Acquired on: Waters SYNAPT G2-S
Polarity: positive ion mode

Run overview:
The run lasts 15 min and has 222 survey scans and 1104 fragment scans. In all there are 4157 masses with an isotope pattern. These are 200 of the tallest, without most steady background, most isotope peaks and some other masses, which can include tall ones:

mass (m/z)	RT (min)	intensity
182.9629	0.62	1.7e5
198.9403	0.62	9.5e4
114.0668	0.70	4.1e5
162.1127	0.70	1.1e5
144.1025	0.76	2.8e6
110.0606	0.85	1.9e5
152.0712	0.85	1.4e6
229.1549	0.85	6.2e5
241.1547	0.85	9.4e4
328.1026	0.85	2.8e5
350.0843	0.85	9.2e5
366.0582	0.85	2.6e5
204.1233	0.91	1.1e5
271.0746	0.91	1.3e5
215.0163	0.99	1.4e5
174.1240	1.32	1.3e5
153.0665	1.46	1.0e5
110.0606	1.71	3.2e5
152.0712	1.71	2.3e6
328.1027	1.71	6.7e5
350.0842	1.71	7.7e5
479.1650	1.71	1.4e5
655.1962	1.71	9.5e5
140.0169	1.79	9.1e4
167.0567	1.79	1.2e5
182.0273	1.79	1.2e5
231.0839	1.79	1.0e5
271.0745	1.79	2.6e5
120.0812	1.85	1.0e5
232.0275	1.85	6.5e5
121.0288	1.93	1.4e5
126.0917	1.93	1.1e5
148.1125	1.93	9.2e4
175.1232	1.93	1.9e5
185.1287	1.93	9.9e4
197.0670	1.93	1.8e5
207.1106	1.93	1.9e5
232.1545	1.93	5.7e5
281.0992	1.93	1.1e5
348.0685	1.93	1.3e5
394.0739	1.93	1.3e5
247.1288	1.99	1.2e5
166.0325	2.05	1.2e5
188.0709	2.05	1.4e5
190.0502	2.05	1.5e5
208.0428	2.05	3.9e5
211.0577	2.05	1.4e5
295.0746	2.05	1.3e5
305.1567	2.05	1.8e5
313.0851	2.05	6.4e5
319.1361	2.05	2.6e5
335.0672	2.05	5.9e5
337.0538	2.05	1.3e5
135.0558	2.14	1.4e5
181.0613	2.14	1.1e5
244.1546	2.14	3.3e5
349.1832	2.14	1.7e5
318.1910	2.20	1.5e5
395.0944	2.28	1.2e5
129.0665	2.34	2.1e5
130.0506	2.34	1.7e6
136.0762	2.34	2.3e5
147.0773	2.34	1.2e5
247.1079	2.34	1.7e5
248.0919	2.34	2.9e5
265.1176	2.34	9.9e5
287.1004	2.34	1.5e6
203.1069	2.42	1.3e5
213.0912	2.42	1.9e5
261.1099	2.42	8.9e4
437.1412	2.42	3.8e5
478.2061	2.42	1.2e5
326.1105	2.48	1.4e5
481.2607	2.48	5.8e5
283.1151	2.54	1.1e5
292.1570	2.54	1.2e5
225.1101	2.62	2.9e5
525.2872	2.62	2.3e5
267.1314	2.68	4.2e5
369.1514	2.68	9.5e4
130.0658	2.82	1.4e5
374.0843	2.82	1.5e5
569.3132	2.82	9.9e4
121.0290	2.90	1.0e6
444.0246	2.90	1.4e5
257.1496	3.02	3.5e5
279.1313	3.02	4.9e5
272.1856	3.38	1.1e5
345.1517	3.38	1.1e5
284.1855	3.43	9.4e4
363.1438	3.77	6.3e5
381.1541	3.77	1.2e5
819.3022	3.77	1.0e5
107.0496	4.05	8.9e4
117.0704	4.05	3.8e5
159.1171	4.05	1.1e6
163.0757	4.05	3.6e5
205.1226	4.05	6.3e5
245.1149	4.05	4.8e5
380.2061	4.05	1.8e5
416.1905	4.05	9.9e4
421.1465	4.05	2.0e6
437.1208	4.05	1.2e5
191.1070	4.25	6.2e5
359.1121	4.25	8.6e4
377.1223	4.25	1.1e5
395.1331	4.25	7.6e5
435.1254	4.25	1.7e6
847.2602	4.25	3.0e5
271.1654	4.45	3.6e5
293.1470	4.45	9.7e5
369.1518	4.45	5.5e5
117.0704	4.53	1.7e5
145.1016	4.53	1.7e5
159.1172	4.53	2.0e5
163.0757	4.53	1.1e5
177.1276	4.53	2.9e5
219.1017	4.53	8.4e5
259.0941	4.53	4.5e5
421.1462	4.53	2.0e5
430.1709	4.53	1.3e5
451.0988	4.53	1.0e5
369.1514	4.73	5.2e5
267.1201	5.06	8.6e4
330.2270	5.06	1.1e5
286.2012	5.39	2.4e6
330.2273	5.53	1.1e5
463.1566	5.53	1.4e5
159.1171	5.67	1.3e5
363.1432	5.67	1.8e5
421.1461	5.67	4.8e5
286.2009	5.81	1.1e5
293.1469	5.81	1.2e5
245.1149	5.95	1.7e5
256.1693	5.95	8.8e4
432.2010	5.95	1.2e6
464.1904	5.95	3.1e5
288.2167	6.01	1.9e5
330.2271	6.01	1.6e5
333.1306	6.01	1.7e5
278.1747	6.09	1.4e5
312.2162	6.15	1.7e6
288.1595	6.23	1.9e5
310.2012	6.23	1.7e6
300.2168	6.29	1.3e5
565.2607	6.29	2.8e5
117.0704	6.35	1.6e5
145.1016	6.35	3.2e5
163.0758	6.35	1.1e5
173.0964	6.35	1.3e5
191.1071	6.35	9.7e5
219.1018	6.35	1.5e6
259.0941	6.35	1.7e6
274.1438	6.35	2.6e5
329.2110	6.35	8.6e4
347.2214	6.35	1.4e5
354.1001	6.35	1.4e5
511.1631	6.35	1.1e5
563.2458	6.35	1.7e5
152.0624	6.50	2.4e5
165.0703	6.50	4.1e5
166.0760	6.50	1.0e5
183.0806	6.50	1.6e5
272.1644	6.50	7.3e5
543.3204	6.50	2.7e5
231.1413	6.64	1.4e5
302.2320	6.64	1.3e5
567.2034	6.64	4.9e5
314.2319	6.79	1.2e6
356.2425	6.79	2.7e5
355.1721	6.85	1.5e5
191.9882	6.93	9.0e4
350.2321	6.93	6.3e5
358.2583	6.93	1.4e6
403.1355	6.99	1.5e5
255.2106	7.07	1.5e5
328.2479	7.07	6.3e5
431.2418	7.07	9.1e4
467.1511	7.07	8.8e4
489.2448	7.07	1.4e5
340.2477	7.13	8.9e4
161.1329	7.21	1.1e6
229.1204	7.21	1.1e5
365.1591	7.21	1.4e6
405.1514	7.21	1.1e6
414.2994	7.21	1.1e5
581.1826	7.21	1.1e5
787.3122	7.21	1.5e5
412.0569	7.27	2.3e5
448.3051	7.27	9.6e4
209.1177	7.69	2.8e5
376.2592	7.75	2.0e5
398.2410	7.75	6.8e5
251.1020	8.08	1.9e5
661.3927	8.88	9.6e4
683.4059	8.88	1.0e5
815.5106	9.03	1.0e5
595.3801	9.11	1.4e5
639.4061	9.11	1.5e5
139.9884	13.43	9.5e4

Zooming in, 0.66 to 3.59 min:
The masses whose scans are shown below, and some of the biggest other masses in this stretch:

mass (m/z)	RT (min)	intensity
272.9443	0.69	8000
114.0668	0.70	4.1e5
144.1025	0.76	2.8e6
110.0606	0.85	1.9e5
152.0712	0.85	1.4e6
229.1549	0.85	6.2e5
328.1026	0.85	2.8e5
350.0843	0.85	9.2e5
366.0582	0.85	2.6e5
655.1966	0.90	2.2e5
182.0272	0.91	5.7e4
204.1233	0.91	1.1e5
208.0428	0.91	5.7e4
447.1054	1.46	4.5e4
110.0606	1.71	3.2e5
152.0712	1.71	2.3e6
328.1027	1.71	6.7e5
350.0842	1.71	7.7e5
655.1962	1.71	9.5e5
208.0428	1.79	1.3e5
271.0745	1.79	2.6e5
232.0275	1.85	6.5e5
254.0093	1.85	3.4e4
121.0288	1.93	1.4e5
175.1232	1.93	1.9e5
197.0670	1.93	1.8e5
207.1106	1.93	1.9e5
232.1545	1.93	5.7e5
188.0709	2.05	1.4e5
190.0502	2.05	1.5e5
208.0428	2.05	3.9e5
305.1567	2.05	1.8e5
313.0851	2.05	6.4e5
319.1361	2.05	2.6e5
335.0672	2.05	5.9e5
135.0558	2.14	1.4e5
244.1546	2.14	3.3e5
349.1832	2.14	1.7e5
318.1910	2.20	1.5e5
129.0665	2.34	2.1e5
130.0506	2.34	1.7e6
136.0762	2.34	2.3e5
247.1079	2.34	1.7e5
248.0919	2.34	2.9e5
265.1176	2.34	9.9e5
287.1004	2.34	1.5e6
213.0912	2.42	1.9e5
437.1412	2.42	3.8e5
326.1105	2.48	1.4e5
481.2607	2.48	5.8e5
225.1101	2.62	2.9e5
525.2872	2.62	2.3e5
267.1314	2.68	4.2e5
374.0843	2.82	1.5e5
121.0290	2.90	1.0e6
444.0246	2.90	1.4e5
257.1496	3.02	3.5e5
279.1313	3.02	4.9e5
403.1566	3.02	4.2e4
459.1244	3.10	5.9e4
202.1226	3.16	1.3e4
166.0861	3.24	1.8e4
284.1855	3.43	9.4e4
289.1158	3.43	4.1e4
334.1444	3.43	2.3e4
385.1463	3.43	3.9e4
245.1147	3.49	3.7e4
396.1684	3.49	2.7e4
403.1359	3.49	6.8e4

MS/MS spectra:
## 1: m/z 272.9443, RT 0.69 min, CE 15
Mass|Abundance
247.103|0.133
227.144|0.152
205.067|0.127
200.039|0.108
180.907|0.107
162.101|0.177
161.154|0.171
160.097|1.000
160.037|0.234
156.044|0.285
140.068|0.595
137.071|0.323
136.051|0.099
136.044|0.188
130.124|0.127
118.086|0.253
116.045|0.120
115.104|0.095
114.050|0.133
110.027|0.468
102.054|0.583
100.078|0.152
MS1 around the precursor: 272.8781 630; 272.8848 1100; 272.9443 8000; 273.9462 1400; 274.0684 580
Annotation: Not annotated.

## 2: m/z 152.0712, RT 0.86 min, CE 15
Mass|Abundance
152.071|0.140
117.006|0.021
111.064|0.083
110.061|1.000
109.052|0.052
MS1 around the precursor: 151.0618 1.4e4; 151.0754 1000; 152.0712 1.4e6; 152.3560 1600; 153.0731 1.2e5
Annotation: Ion formula C8H10NO2+; adduct and structure open.
Annotated peaks: 152.071 C8H10NO2+ (precursor); 110.061 C6H8NO+

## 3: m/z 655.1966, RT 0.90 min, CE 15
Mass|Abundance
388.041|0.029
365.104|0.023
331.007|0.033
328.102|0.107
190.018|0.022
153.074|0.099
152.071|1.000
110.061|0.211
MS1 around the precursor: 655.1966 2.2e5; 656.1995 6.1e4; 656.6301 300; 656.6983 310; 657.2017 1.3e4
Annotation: Ion formula C28H35N2O16+; adduct and structure open. Class: Organooxygen compounds.
Annotated peaks: 328.102 C14H18NO8+; 152.071 C8H10NO2+; 110.061 C6H8NO+

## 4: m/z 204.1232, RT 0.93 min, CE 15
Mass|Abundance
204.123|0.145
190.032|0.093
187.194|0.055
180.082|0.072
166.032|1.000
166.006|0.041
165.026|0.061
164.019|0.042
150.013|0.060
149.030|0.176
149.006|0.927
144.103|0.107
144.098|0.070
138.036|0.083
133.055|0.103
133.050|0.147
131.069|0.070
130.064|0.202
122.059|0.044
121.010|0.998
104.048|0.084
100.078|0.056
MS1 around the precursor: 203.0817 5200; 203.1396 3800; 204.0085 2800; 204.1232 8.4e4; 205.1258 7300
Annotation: Ion formula probably C9H18NO4+. A better scan would help confirm this. Much of the strong signal is not assigned to this ion.

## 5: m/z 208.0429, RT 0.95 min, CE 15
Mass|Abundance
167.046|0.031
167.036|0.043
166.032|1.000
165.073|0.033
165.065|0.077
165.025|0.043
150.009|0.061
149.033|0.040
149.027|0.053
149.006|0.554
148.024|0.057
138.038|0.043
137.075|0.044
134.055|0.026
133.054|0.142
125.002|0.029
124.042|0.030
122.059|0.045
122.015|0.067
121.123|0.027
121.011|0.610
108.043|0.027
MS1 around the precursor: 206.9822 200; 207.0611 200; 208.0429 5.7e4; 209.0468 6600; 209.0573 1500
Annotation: Likely formula C10H9NO2S ([M+H]+, ion C10H10NO2S+).
Annotated peaks: 166.032 C8H8NOS+; 149.006 C8H5OS+; 138.038 C7H8NS+; 122.059 C7H8NO+; 121.011 C7H5S+

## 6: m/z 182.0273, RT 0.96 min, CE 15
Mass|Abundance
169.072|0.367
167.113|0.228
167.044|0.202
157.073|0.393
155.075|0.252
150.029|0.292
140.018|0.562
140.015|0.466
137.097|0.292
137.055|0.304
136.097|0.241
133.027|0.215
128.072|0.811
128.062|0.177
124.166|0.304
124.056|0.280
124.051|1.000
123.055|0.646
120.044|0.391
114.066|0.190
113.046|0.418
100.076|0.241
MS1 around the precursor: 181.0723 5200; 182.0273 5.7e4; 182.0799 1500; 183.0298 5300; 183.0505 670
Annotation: Precursor loses C2H2O to 140.018.

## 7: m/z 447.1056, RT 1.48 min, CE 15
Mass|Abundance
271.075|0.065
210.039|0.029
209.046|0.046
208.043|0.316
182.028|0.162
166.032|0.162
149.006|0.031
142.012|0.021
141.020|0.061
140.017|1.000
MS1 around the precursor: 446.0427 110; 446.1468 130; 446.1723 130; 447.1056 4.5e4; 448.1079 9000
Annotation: Likely formula C17H22N2O10S ([M+H]+, ion C17H23N2O10S+). Class: Carboxylic acids and derivatives.
Possible structures for C17H22N2O10S [M+H]+ (probability): 9% CC(=O)Nc1ccc(OC2OC(C(=O)O)C(O)C(O)C2O)c(SCC(N)C(=O)O)c1 (in silico); 3% CC(=O)Nc1ccc(O)c(SCC(N)C(=O)OC2OC(C(=O)O)C(O)C(O)C2O)c1 (in silico); 88% other
Annotated peaks: 271.075 C11H15N2O4S+; 208.043 C10H10NO2S+; 182.028 C8H8NO2S+; 166.032 C8H8NOS+; 140.017 C6H6NOS+

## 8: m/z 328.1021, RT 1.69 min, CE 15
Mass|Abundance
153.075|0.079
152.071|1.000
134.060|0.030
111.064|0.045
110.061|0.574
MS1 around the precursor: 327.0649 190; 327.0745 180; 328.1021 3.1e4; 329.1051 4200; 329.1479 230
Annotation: Ion formula C14H18NO8+; adduct and structure open. Class: Organooxygen compounds.
Annotated peaks: 152.071 C8H10NO2+; 110.061 C6H8NO+

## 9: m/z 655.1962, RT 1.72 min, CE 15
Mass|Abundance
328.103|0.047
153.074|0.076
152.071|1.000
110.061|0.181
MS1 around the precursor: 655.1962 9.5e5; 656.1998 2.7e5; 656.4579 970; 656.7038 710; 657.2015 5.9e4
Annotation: Comes out with scan 8, and together they fit one molecule, C14H17NO8, as [M+H]+ there and [2M+H]+ here. That would make the ion C28H35N2O16+.
Annotated peaks: 328.103 C14H18NO8+; 152.071 C8H10NO2+; 110.061 C6H8NO+

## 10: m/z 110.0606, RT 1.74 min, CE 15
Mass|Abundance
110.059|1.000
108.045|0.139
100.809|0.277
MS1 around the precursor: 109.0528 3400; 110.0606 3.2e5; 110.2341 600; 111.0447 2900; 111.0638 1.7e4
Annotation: Comes out with scan 8, whose fragments include this mass, so it may be a piece broken off in the ion source. Without that clue: Ion formula C6H8NO+; adduct and structure open. Possibly formed in the source.

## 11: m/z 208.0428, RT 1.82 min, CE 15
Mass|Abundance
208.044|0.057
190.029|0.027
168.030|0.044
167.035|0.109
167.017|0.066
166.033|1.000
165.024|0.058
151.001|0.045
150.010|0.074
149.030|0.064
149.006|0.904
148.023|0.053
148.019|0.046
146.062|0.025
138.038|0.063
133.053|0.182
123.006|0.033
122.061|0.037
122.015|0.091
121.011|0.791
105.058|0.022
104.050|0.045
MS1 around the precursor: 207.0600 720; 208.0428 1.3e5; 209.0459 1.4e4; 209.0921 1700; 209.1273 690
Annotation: Ion formula C10H10NO2S+; adduct and structure open.
Annotated peaks: 208.044 C10H10NO2S+ (precursor); 167.017 C8H7O2S+; 166.033 C8H8NOS+; 149.006 C8H5OS+; 148.023 C8H6NS+; 138.038 C7H8NS+; 121.011 C7H5S+; 104.050 C7H6N+

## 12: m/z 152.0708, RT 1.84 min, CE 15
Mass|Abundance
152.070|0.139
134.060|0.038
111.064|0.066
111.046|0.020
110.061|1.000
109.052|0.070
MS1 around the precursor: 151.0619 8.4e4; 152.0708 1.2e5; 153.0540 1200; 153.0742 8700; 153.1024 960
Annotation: Ion formula C8H10NO2+; adduct and structure open. Possibly formed in the source.
Annotated peaks: 152.070 C8H10NO2+ (precursor); 110.061 C6H8NO+

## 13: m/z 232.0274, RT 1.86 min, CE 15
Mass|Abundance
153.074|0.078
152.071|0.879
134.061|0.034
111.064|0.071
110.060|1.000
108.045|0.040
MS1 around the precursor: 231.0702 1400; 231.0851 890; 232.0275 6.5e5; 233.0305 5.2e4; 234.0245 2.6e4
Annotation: Likely Paracetamol sulfate, CC(=O)Nc1ccc(OS(=O)(=O)O)cc1 (C8H9NO5S, [M+H]+). Class: Organic sulfuric acids and derivatives.
Possible structures for C8H9NO5S [M+H]+ (probability): 76% Paracetamol sulfate, CC(=O)Nc1ccc(OS(=O)(=O)O)cc1; 24% other
Annotated peaks: 152.071 C8H10NO2+; 110.060 C6H8NO+; 108.045 C6H6NO+

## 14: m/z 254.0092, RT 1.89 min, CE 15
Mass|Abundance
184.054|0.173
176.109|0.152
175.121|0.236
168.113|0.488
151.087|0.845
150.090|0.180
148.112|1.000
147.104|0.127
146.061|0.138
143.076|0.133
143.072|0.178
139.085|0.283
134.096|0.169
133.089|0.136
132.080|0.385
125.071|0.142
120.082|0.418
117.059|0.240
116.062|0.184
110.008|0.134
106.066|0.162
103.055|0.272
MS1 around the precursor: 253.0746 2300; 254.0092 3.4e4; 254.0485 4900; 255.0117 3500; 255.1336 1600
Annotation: Comes out with scan 13, and together they fit one molecule, C8H9NO5S, as [M+H]+ there and [M+Na]+ here. That would make the ion C8H9NNaO5S+.

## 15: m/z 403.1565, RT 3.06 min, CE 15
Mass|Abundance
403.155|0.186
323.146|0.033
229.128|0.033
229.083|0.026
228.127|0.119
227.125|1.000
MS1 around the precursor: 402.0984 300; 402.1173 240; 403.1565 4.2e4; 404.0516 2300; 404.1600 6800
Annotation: Ion formula C16H28NaO10+; adduct and structure open.
Annotated peaks: 403.155 C16H28NaO10+ (precursor); 227.125 C10H20NaO4+

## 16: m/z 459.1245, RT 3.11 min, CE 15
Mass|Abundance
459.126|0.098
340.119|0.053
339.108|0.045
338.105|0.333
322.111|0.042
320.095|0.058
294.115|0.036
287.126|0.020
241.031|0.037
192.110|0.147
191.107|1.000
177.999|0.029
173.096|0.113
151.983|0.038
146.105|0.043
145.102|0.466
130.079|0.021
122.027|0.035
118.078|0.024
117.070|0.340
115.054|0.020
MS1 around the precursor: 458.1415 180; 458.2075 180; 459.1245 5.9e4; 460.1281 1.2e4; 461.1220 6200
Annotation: Likely formula C19H26N2O7S2 ([M+H]+, ion C19H27N2O7S2+). Class: Carboxylic acids and derivatives.
Possible structures for C19H26N2O7S2 [M+H]+ (probability): 17% CC(Cc1ccc(C(C)C(=O)NC(CSSCC(N)C(=O)O)C(=O)O)cc1)C(=O)O (in silico); 83% other
Annotated peaks: 459.126 C19H27N2O7S2+ (precursor); 338.105 C16H20NO5S+; 322.111 C16H20NO4S+; 320.095 C16H18NO4S+; 191.107 C12H15O2+; 173.096 C12H13O+; 145.102 C11H13+; 117.070 C9H9+

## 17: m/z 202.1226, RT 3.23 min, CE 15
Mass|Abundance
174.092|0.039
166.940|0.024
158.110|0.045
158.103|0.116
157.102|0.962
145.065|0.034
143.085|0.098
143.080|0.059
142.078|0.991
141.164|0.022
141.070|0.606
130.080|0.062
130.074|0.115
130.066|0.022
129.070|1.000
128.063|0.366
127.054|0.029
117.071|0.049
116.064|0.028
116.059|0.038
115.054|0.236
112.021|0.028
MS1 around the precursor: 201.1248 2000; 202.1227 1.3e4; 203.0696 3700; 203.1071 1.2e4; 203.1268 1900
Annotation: Ion formula C13H16NO+; adduct and structure open.
Annotated peaks: 157.102 C12H13+; 143.085 C11H11+; 141.070 C11H9+; 129.070 C10H9+; 117.071 C9H9+; 115.054 C9H7+

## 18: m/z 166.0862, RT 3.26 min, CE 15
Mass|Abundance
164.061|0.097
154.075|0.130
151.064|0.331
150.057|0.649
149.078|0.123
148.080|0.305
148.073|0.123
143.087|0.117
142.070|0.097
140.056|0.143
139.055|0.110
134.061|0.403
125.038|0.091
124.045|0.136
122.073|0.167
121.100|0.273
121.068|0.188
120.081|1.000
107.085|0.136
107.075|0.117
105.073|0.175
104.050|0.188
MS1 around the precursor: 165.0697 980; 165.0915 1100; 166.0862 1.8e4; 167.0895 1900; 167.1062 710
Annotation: Likely formula C9H11NO2 ([M+H]+, ion C9H12NO2+).

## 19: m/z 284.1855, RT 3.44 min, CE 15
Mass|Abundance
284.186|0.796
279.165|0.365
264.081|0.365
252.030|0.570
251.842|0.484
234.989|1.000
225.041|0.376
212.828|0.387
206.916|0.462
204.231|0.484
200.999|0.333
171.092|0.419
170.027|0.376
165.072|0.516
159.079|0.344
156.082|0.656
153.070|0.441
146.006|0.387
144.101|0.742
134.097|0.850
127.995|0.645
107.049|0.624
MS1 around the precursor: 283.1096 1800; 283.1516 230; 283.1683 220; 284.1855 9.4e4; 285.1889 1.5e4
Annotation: Ion formula probably C15H26NO4+. A better scan would help confirm this. Much of the strong signal is not assigned to this ion.

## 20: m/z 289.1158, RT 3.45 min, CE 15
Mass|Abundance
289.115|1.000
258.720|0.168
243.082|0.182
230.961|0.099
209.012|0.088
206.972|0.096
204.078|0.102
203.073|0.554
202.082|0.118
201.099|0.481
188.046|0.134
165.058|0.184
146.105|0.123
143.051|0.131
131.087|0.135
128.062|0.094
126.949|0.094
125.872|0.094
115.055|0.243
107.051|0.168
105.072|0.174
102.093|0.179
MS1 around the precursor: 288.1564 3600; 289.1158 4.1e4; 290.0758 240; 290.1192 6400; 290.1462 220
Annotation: Low-mass fragments fit 115.055 C9H7+.

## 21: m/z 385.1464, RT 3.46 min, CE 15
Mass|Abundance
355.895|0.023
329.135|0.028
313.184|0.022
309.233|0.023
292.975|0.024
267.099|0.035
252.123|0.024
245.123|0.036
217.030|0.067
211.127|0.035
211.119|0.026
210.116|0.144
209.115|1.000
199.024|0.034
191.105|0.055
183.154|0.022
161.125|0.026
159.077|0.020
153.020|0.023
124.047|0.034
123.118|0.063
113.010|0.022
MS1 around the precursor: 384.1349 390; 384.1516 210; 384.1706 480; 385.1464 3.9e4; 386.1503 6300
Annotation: Ion formula probably C16H26NaO9+. This spectrum alone may not be enough to confirm it.
Annotated peaks: 209.115 C10H18NaO3+; 191.105 C10H16NaO2+; 123.118 C9H15+

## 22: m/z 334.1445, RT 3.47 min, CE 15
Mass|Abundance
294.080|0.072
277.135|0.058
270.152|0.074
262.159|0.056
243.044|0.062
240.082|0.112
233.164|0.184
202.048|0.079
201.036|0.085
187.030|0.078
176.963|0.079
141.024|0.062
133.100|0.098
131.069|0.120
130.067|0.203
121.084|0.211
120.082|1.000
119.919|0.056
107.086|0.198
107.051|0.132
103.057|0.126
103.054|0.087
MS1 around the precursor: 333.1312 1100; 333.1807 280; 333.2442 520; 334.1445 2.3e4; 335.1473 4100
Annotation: Likely formula C21H19NO3 ([M+H]+, ion C21H20NO3+).
Possible structures for C21H19NO3 [M+H]+ (probability): 49% CC(=O)NC(Cc1ccccc1)C(=O)Oc1ccc2ccccc2c1; 51% other
Annotated peaks: 262.159 C19H20N+; 240.082 C18H10N+; 131.069 C6H11O3+; 130.067 C9H8N+; 120.082 C8H10N+; 107.086 C8H11+; 103.054 C8H7+

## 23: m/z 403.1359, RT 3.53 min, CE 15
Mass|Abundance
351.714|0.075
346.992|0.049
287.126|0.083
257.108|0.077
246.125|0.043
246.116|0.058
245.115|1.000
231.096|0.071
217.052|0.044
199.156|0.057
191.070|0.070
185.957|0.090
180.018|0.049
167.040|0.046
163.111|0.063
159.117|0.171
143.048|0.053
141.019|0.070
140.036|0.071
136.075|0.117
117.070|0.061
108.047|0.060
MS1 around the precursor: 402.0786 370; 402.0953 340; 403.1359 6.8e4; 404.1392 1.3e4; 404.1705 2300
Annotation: Ion formula probably C19H24NaO8+. A better scan would help confirm this.
Annotated peaks: 245.115 C13H18NaO3+; 191.070 C11H11O3+; 159.117 C12H15+; 141.019 C6H5O4+; 117.070 C9H9+

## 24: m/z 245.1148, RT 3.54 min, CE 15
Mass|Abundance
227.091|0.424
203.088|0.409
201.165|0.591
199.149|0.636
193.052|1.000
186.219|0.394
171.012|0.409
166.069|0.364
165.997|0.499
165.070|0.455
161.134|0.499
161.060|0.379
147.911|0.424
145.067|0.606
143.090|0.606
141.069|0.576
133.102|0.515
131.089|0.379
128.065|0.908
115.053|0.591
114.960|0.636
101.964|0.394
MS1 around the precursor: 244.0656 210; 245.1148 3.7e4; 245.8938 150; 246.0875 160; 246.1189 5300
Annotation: Elutes with scan 23, which has this ion among its fragments, so it may be a piece formed before the scan. Without that clue: Ion formula probably C13H18NaO3+. Another ion of the same compound would help confirm this. Much of the strong signal is not assigned to this ion.

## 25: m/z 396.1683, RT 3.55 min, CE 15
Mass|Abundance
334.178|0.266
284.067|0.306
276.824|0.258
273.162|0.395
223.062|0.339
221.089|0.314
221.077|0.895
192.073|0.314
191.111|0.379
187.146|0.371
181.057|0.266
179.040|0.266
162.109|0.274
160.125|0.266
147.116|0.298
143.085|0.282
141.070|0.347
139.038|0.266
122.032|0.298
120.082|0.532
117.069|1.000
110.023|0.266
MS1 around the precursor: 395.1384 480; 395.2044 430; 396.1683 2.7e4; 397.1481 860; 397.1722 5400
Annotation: Ion formula probably C16H30NO8S+. A better scan would help confirm this.
Annotated peaks: 223.062 C8H15O5S+; 191.111 C9H19O2S+; 147.116 C11H15+; 143.085 C11H11+; 141.070 C11H9+; 139.038 C7H7O3+; 120.082 C8H10N+; 117.069 C9H9+; 110.023 C5H4NO2+

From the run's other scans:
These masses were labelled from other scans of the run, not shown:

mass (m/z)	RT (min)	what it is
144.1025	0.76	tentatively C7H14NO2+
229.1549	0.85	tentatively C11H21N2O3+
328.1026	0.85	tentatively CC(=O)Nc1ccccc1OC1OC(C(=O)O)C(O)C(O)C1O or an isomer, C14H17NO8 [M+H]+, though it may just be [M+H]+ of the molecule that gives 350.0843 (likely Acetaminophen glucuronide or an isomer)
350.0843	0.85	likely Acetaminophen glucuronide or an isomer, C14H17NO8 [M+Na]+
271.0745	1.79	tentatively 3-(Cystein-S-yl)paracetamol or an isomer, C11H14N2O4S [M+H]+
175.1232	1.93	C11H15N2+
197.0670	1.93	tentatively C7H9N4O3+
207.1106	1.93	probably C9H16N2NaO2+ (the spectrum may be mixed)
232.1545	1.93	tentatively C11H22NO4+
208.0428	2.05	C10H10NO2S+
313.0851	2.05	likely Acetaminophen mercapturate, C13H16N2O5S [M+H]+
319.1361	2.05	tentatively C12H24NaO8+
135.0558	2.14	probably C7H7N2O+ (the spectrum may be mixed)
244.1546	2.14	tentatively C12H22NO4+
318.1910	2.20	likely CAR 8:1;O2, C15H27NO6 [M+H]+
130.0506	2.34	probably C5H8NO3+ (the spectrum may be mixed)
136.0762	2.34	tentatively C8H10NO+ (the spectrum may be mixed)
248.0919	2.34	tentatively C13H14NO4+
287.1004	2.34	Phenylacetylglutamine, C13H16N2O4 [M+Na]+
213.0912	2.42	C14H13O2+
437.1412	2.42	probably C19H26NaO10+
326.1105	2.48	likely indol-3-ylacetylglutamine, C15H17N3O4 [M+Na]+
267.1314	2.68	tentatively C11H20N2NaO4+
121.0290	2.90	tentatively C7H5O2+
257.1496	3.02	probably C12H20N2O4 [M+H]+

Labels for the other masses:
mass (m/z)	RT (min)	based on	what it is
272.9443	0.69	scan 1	not assigned
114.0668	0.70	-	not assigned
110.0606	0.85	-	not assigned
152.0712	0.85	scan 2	C8H10NO2+
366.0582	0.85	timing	probably [M+K]+ of the molecule that gives 350.0843 (likely Acetaminophen glucuronide or an isomer)
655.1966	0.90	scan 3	C28H35N2O16+
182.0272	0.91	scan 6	not assigned
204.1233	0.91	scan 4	tentatively C9H18NO4+ (the spectrum may be mixed)
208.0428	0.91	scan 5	probably C10H9NO2S [M+H]+
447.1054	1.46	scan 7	probably C17H22N2O10S [M+H]+
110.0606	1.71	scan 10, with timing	C6H8NO+, probably an in-source fragment of the molecule that gives 152.0712 (C8H10NO2+)
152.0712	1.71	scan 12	C8H10NO2+
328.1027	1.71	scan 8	C14H18NO8+, which with 350.0842 and 655.1962 fits [M+H]+ of C14H17NO8
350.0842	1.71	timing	probably [M+Na]+ of the molecule that gives 328.1027 (C14H17NO8)
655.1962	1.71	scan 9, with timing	probably [2M+H]+ of the molecule that gives 328.1027 (C14H17NO8)
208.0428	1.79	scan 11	C10H10NO2S+
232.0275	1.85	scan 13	likely Paracetamol sulfate, C8H9NO5S [M+H]+
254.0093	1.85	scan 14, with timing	probably [M+Na]+ of the molecule that gives 232.0275 (likely Paracetamol sulfate)
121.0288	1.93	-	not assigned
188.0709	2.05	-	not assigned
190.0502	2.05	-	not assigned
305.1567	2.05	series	likely a PEG-type polymer or detergent, in a series 44.026 Da apart in neutral mass
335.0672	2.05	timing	probably [M+Na]+ of the molecule that gives 313.0851 (likely Acetaminophen mercapturate)
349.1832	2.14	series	likely a PEG-type polymer or detergent, in a series 44.026 Da apart in neutral mass
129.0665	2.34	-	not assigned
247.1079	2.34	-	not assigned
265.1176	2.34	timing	probably [M+H]+ of the molecule that gives 287.1004 (Phenylacetylglutamine)
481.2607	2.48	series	likely a PEG-type polymer or detergent, in a series 44.026 Da apart in neutral mass
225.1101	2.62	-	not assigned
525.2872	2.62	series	likely a PEG-type polymer or detergent, in a series 44.026 Da apart in neutral mass
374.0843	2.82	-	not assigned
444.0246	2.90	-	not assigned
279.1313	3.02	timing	probably [M+Na]+ of the molecule that gives 257.1496 (C12H20N2O4)
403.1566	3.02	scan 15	C16H28NaO10+
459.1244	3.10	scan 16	probably C19H26N2O7S2 [M+H]+
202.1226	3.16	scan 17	C13H16NO+
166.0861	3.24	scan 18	probably C9H11NO2 [M+H]+
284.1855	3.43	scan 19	tentatively C15H26NO4+ (the spectrum may be mixed)
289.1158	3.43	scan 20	not assigned
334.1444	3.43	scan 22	probably C21H19NO3 [M+H]+
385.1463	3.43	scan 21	tentatively C16H26NaO9+
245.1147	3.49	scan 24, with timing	C13H18NaO3+, probably an in-source fragment of the molecule that gives 403.1359 (tentatively C19H24NaO8+)
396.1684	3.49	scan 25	tentatively C16H30NO8S+
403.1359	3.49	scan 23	tentatively C19H24NaO8+

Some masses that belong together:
- At 0.85 min, 2 masses probably come from one molecule, likely Acetaminophen glucuronide or an isomer (C14H17NO8): 350.0843 [M+Na]+ and 366.0582 [M+K]+.
- At 1.71 min, 3 masses probably come from one molecule, C14H17NO8: 328.1027 [M+H]+, 350.0842 [M+Na]+ and 655.1962 [2M+H]+.
- At 1.85 min, 2 masses probably come from one molecule, likely Paracetamol sulfate (C8H9NO5S): 232.0275 [M+H]+ and 254.0093 [M+Na]+.
- At 2.05 min, 2 masses probably come from one molecule, likely Acetaminophen mercapturate (C13H16N2O5S): 313.0851 [M+H]+ and 335.0672 [M+Na]+.
- At 2.34 min, 2 masses probably come from one molecule, Phenylacetylglutamine (C13H16N2O4): 287.1004 [M+Na]+ and 265.1176 [M+H]+.
- At 3.02 min, 2 masses probably come from one molecule, C12H20N2O4: 257.1496 [M+H]+ and 279.1313 [M+Na]+.